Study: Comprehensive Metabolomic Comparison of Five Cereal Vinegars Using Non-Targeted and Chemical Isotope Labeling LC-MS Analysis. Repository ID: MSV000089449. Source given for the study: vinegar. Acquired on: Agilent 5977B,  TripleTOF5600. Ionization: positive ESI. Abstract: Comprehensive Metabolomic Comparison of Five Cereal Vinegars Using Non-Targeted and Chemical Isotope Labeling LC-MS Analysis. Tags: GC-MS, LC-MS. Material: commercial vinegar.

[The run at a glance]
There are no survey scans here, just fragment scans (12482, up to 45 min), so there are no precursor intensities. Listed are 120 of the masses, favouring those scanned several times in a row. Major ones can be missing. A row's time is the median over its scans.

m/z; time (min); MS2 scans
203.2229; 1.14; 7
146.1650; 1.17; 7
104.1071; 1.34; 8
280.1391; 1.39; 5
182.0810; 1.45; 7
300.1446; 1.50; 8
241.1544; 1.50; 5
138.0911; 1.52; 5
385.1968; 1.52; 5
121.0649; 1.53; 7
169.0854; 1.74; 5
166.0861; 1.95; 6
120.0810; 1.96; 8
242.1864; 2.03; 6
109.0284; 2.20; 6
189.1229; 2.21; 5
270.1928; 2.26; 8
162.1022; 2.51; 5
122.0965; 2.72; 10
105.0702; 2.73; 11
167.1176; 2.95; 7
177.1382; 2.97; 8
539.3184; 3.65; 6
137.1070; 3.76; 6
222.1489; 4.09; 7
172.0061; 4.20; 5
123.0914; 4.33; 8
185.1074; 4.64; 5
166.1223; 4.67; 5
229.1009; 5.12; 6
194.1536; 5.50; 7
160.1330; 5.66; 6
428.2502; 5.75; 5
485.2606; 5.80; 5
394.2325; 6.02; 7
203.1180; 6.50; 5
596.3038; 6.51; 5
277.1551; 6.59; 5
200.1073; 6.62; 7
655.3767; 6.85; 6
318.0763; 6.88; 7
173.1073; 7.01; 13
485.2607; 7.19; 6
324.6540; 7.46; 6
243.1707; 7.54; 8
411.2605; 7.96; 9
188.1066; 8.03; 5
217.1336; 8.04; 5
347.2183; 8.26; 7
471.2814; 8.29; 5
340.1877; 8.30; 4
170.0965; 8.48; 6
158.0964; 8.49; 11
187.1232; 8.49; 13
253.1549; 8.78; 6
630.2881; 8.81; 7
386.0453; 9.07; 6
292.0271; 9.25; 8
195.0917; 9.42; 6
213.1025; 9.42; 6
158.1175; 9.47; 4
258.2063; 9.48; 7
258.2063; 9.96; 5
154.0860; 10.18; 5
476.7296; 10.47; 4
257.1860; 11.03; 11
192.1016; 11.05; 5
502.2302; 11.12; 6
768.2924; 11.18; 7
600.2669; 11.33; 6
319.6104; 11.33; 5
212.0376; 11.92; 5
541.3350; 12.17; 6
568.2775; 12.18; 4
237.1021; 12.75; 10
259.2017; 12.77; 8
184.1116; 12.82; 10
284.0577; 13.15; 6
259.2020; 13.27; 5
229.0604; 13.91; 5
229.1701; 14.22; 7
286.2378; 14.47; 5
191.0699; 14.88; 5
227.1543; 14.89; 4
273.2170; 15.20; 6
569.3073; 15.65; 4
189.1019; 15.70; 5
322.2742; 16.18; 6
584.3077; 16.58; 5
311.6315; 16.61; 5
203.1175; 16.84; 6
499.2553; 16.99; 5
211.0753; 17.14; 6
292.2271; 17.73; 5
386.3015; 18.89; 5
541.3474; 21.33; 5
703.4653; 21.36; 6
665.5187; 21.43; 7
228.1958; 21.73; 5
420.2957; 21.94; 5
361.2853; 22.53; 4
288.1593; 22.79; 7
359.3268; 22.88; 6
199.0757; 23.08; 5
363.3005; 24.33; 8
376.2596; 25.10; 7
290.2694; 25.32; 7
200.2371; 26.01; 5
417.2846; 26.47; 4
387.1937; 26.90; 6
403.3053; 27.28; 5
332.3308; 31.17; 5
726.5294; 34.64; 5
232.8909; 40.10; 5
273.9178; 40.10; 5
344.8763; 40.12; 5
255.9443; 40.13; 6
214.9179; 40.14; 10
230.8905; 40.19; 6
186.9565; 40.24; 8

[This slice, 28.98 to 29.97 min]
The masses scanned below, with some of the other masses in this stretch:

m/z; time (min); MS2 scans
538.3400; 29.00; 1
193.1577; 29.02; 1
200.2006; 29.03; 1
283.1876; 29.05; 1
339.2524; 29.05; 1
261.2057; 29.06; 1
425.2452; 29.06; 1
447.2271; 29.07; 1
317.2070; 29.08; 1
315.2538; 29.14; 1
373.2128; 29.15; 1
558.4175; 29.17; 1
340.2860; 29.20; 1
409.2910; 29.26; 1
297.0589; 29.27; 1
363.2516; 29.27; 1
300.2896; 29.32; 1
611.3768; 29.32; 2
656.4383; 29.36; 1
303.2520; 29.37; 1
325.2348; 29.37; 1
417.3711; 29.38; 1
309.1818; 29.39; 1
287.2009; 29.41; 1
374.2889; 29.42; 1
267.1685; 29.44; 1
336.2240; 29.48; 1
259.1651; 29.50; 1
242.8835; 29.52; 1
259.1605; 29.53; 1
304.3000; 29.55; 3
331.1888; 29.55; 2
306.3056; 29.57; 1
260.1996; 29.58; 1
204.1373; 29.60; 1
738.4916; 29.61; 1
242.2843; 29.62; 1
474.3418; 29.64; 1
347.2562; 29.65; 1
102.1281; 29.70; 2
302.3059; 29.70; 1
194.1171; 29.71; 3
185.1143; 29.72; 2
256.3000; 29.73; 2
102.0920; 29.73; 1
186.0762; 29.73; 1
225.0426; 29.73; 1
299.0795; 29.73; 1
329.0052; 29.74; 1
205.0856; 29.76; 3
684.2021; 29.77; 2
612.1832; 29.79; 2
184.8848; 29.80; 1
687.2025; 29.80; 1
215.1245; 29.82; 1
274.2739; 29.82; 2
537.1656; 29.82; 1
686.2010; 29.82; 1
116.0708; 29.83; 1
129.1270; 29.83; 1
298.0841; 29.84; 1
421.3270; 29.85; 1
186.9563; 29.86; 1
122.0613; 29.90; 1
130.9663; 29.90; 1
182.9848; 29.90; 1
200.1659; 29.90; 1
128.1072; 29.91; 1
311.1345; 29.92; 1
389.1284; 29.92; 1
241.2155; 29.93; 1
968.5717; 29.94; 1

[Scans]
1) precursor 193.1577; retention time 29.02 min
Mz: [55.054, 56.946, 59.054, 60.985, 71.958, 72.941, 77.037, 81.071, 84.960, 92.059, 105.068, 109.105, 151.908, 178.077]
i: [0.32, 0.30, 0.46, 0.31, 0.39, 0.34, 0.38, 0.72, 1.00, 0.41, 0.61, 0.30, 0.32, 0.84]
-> Small ions: 81.071 C6H9+, 55.054 C4H7+. No confident formula. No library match.

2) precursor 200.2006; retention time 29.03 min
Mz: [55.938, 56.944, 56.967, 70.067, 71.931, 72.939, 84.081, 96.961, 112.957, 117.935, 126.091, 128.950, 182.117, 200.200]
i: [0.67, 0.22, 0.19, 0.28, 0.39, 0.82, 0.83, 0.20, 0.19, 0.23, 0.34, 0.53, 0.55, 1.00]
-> Likely formula C12H25NO ([M+H]+, ion C12H26NO+). Much of the strong signal is not assigned to this ion.

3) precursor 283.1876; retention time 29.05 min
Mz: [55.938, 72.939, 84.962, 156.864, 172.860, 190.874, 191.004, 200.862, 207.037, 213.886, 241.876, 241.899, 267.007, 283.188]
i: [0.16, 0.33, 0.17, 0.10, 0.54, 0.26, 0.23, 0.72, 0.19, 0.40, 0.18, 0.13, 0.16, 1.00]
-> Tentative composition C14H28NaO4+. Another ion of the same compound would help confirm this. Much of the strong signal is not assigned to this ion.

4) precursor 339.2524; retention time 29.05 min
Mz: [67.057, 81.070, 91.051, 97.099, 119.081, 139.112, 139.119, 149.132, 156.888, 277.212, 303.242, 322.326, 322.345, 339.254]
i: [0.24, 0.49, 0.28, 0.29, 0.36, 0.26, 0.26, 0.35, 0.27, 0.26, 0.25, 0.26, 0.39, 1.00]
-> Tentative composition C20H35O4+.

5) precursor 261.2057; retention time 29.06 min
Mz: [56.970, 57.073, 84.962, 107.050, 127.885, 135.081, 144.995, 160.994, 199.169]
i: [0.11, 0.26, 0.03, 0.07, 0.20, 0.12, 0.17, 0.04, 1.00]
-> [M+H]+ of C14H28O4; best candidate, uncertain: 2-(2-hydroxyethoxy)ethyl decanoate, CCCCCCCCCC(=O)OCCOCCO. (p = 0.63).
Fragment ions:
  m/z 107.050 C7H7O+
  m/z 135.081 C9H11O+
  m/z 199.169 C12H23O2+
Candidates for C14H28O4 [M+H]+, with the chance of each:
  0.63 2-(2-hydroxyethoxy)ethyl decanoate, CCCCCCCCCC(=O)OCCOCCO
  0.37 not listed

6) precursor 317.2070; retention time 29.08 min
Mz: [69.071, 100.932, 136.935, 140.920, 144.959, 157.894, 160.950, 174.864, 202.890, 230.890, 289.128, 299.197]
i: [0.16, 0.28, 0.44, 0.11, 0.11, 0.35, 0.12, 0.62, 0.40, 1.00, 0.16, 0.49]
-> Neutral losses: H2O to 299.197. Small ions: 69.071 C5H9+. No confident formula. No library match.

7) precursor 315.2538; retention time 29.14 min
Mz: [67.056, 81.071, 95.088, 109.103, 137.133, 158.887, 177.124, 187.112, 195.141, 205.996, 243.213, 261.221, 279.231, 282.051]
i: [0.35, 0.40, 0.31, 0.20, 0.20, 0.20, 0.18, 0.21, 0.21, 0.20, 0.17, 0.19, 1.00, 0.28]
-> Likely formula C18H34O4 ([M+H]+, ion C18H35O4+).

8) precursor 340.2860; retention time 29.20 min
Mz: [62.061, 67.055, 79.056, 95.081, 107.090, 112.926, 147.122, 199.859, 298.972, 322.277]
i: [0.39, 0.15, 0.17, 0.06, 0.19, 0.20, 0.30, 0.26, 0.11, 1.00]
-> Tentative composition C20H38NO3+.

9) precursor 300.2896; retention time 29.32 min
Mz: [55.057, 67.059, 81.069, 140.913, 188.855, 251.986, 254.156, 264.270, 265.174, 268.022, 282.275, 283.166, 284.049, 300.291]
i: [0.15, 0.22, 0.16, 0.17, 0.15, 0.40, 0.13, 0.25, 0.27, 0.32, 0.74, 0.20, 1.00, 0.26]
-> Composition C18H38NO2+; not identified further. Much of the strong signal is not assigned to this ion.

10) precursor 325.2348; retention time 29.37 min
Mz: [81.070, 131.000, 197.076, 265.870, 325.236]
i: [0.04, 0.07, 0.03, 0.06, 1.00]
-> Tentative composition C17H34NaO4+. Another ion of the same compound would help confirm this.

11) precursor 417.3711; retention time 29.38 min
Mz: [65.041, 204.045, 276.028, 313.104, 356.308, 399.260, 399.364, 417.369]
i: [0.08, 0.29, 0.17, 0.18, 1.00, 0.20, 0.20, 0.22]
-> Neutral losses: H2O to 399.364. Tentative formulas, best first: C28H49O2+, score 0.73. Top candidate: [M+H]+ of C28H48O2. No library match.

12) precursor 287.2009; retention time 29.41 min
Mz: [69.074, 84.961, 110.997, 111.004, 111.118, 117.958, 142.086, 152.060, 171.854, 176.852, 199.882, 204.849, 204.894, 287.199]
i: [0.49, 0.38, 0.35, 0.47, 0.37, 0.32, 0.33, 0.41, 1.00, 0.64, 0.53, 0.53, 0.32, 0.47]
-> Small ions: 111.118 C8H15+. No confident formula. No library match.

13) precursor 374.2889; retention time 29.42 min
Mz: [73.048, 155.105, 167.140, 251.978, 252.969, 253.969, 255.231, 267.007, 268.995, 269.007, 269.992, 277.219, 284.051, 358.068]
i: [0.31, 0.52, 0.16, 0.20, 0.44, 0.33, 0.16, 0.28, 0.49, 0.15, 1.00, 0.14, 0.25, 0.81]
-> Tentative composition C20H40NO5+. Much of the strong signal is not assigned to this ion.

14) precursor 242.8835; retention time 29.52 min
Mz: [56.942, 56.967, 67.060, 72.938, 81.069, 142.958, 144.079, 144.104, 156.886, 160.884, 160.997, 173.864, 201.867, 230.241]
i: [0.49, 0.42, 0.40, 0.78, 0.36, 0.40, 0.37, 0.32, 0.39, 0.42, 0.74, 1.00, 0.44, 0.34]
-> No confident formula. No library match.

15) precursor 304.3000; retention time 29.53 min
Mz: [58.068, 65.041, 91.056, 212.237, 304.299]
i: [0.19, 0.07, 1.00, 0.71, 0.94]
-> [M]+ of C21H38N; a weak lead is Benzododecinium, CCCCCCCCCCCC[N+](C)(C)Cc1ccccc1 or something close to it. (p = 0.56). Likely class: Benzene and substituted derivatives.
Fragment ions:
  m/z 91.056 C7H7+
  m/z 212.237 C14H30N+
  m/z 304.299 precursor

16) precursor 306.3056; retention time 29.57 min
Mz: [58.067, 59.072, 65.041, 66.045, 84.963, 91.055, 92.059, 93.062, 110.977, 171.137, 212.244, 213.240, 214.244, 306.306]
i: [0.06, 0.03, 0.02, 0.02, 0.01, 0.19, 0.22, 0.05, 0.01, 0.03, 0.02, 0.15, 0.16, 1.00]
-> Tentative composition C21H38N+. The selected precursor is its M+2 isotope peak.

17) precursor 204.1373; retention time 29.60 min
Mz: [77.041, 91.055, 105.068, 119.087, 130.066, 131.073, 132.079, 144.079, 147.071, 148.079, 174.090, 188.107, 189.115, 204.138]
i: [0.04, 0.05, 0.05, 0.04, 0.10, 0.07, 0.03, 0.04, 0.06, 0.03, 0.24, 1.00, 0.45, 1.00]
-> Likely formula C13H17NO ([M+H]+, ion C13H18NO+). (p = 0.85).
Fragment ions:
  m/z 91.055 C7H7+
  m/z 130.066 C9H8N+
  m/z 188.107 C12H14NO+
  m/z 189.115 C12H15NO+•
  m/z 204.138 precursor

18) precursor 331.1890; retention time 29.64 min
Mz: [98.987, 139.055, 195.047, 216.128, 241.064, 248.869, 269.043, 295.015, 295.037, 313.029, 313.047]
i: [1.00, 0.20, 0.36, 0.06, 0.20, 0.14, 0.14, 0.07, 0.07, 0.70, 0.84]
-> Composition C18H28NaO4+; not identified further. Another ion of the same compound would help confirm this.

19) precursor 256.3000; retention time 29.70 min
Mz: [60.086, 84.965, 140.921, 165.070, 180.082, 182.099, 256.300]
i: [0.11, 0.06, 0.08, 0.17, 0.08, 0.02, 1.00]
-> Tentative composition C17H38N+.

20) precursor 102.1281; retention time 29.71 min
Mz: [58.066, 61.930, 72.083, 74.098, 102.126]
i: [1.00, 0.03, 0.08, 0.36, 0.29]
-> Likely formula C6H15N ([M+H]+, ion C6H16N+). (p = 0.90). Likely class: Organonitrogen compounds.
Fragment ions:
  m/z 58.066 C3H8N+
  m/z 74.098 C4H12N+
Candidates for C6H15N [M+H]+, with the chance of each:
  0.59 Triethylamine, CCN(CC)CC
  0.41 not listed

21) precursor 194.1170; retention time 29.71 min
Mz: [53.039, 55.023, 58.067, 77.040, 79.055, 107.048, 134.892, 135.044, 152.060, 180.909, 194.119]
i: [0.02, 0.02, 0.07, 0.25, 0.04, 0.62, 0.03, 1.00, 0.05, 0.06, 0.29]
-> Composition C11H16NO2+; not identified further. (p = 1.00).
Fragment ions:
  m/z 77.040 C6H5+
  m/z 135.044 C8H7O2+
  m/z 194.119 precursor

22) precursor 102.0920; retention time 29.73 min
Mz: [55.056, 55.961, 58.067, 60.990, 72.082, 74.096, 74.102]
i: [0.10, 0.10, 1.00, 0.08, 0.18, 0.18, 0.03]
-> Tentative composition C5H12NO+. The call may need more than this one scan. Much of the strong signal is not assigned to this ion.

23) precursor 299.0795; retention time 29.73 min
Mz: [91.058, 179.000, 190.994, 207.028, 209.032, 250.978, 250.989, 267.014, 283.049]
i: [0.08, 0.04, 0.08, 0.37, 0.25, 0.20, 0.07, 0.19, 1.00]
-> Tentative formulas, best first: C11H15N4O4S+, score 0.10. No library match.

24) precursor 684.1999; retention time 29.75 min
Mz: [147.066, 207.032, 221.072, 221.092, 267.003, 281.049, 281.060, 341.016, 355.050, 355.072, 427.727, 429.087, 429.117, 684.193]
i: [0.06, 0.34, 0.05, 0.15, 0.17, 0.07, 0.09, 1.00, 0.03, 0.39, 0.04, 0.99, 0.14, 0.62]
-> Likely siloxane background ion. (p = 0.95)

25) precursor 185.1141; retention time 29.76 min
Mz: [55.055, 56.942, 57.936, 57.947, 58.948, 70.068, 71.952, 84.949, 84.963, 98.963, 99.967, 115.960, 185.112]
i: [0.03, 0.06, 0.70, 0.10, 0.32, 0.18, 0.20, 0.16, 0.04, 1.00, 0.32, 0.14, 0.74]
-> Likely inorganic or metal-containing ion. (p = 0.80)

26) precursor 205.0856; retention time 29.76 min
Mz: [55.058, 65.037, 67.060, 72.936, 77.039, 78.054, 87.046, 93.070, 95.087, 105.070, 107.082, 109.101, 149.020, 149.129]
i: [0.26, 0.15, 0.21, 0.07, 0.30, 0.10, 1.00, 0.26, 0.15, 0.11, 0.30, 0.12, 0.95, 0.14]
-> Composition C12H13O3+; not identified further. A better scan would help confirm this. Much of the strong signal is not assigned to this ion.

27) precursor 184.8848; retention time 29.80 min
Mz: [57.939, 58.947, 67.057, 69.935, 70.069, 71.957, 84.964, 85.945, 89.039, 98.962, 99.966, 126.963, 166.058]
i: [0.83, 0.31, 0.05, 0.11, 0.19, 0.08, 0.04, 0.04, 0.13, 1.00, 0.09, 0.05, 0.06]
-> Likely inorganic or metal-containing ion. (p = 0.80)

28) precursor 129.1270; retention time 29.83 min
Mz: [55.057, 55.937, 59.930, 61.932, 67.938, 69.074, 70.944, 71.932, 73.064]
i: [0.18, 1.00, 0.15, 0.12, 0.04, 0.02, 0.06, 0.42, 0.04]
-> Likely formula C8H16O ([M+H]+, ion C8H17O+). Much of the strong signal is not assigned to this ion.

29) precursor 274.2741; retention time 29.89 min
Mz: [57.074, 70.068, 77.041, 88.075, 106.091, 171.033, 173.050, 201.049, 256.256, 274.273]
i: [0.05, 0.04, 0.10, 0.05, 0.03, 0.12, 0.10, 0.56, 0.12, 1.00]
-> Tentative composition C16H36NO2+. The call may need more than this one scan.

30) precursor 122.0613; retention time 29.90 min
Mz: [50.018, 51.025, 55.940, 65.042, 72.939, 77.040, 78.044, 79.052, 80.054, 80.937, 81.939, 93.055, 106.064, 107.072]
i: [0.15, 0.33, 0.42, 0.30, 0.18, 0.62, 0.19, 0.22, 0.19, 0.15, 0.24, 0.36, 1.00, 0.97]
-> Neutral losses: CH3NO to 77.040. No confident formula. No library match.

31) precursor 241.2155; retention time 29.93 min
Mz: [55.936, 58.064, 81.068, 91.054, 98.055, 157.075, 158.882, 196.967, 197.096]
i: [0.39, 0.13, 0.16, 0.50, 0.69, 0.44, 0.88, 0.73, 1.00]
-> Tentative composition C15H29O2+. The call may need more than this one scan. Much of the strong signal is not assigned to this ion.

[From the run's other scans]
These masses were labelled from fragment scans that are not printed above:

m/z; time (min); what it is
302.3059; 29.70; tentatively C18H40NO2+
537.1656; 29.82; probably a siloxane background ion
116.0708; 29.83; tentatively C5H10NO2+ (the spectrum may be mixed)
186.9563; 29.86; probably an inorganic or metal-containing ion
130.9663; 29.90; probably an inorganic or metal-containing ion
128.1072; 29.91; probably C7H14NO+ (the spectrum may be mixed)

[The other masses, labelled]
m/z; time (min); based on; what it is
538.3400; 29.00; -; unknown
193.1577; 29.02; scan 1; unknown
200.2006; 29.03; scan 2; probably C12H25NO [M+H]+ (the spectrum may be mixed)
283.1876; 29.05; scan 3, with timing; probably [M+Na]+ of the molecule that gives 261.2057 (tentatively 2-(2-hydroxyethoxy)ethyl decanoate), usually a lab contaminant
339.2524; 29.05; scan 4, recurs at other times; tentatively C20H35O4+ (perhaps background, or a peak's tail)
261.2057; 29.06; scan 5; tentatively 2-(2-hydroxyethoxy)ethyl decanoate, C14H28O4 [M+H]+, usually a lab contaminant
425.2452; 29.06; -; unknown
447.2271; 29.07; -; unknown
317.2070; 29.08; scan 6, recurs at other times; unknown (perhaps background, or a peak's tail)
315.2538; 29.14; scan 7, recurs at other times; probably C18H34O4 [M+H]+ (perhaps background, or a peak's tail)
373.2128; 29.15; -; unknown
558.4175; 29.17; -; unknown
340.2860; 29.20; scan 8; tentatively C20H38NO3+
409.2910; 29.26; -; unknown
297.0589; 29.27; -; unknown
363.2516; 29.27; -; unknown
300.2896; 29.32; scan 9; probably C18H38NO2+ (the spectrum may be mixed)
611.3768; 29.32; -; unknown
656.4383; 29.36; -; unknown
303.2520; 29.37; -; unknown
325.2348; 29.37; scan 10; tentatively C17H34NaO4+
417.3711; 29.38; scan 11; unknown
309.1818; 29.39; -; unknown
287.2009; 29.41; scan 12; unknown
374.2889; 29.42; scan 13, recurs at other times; tentatively C20H40NO5+ (the spectrum may be mixed) (perhaps background, or a peak's tail)
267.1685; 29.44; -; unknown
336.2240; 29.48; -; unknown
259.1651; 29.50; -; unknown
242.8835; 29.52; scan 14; unknown
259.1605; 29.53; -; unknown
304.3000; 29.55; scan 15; tentatively Benzododecinium or an isomer, C21H38N [M]+, usually a lab contaminant
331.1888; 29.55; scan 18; probably C18H28NaO4+
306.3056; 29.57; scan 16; perhaps an isotope peak of C21H38N+
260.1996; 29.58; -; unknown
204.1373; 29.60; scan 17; probably C13H17NO [M+H]+
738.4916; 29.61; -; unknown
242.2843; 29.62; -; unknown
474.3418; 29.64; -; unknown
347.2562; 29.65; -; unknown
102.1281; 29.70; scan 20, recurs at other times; probably C6H15N [M+H]+ (perhaps background, or a peak's tail)
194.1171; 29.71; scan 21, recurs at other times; C11H16NO2+ (perhaps background, or a peak's tail)
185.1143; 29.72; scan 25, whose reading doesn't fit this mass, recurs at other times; unknown (perhaps background, or a peak's tail)
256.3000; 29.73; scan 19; tentatively C17H38N+
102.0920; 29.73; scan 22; tentatively C5H12NO+ (the spectrum may be mixed)
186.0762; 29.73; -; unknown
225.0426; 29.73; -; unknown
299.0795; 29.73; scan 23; unknown
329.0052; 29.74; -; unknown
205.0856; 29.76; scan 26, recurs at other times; probably C12H13O3+ (the spectrum may be mixed) (perhaps background, or a peak's tail)
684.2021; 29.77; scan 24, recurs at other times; probably a siloxane background ion (perhaps background, or a peak's tail)
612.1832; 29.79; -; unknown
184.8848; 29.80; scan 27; probably an inorganic or metal-containing ion
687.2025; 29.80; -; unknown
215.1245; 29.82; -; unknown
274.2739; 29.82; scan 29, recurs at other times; tentatively C16H36NO2+ (perhaps background, or a peak's tail)
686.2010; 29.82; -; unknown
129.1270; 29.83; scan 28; probably C8H16O [M+H]+ (the spectrum may be mixed)
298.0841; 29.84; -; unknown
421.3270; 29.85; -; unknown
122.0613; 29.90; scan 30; unknown
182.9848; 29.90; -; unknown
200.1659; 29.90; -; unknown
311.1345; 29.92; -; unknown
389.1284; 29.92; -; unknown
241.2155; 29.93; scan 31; tentatively C15H29O2+ (the spectrum may be mixed)
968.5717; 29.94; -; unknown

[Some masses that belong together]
- At 29.06 min, 2 masses probably come from one molecule, tentatively 2-(2-hydroxyethoxy)ethyl decanoate (C14H28O4), usually a lab contaminant: 261.2057 [M+H]+ and 283.1876 [M+Na]+.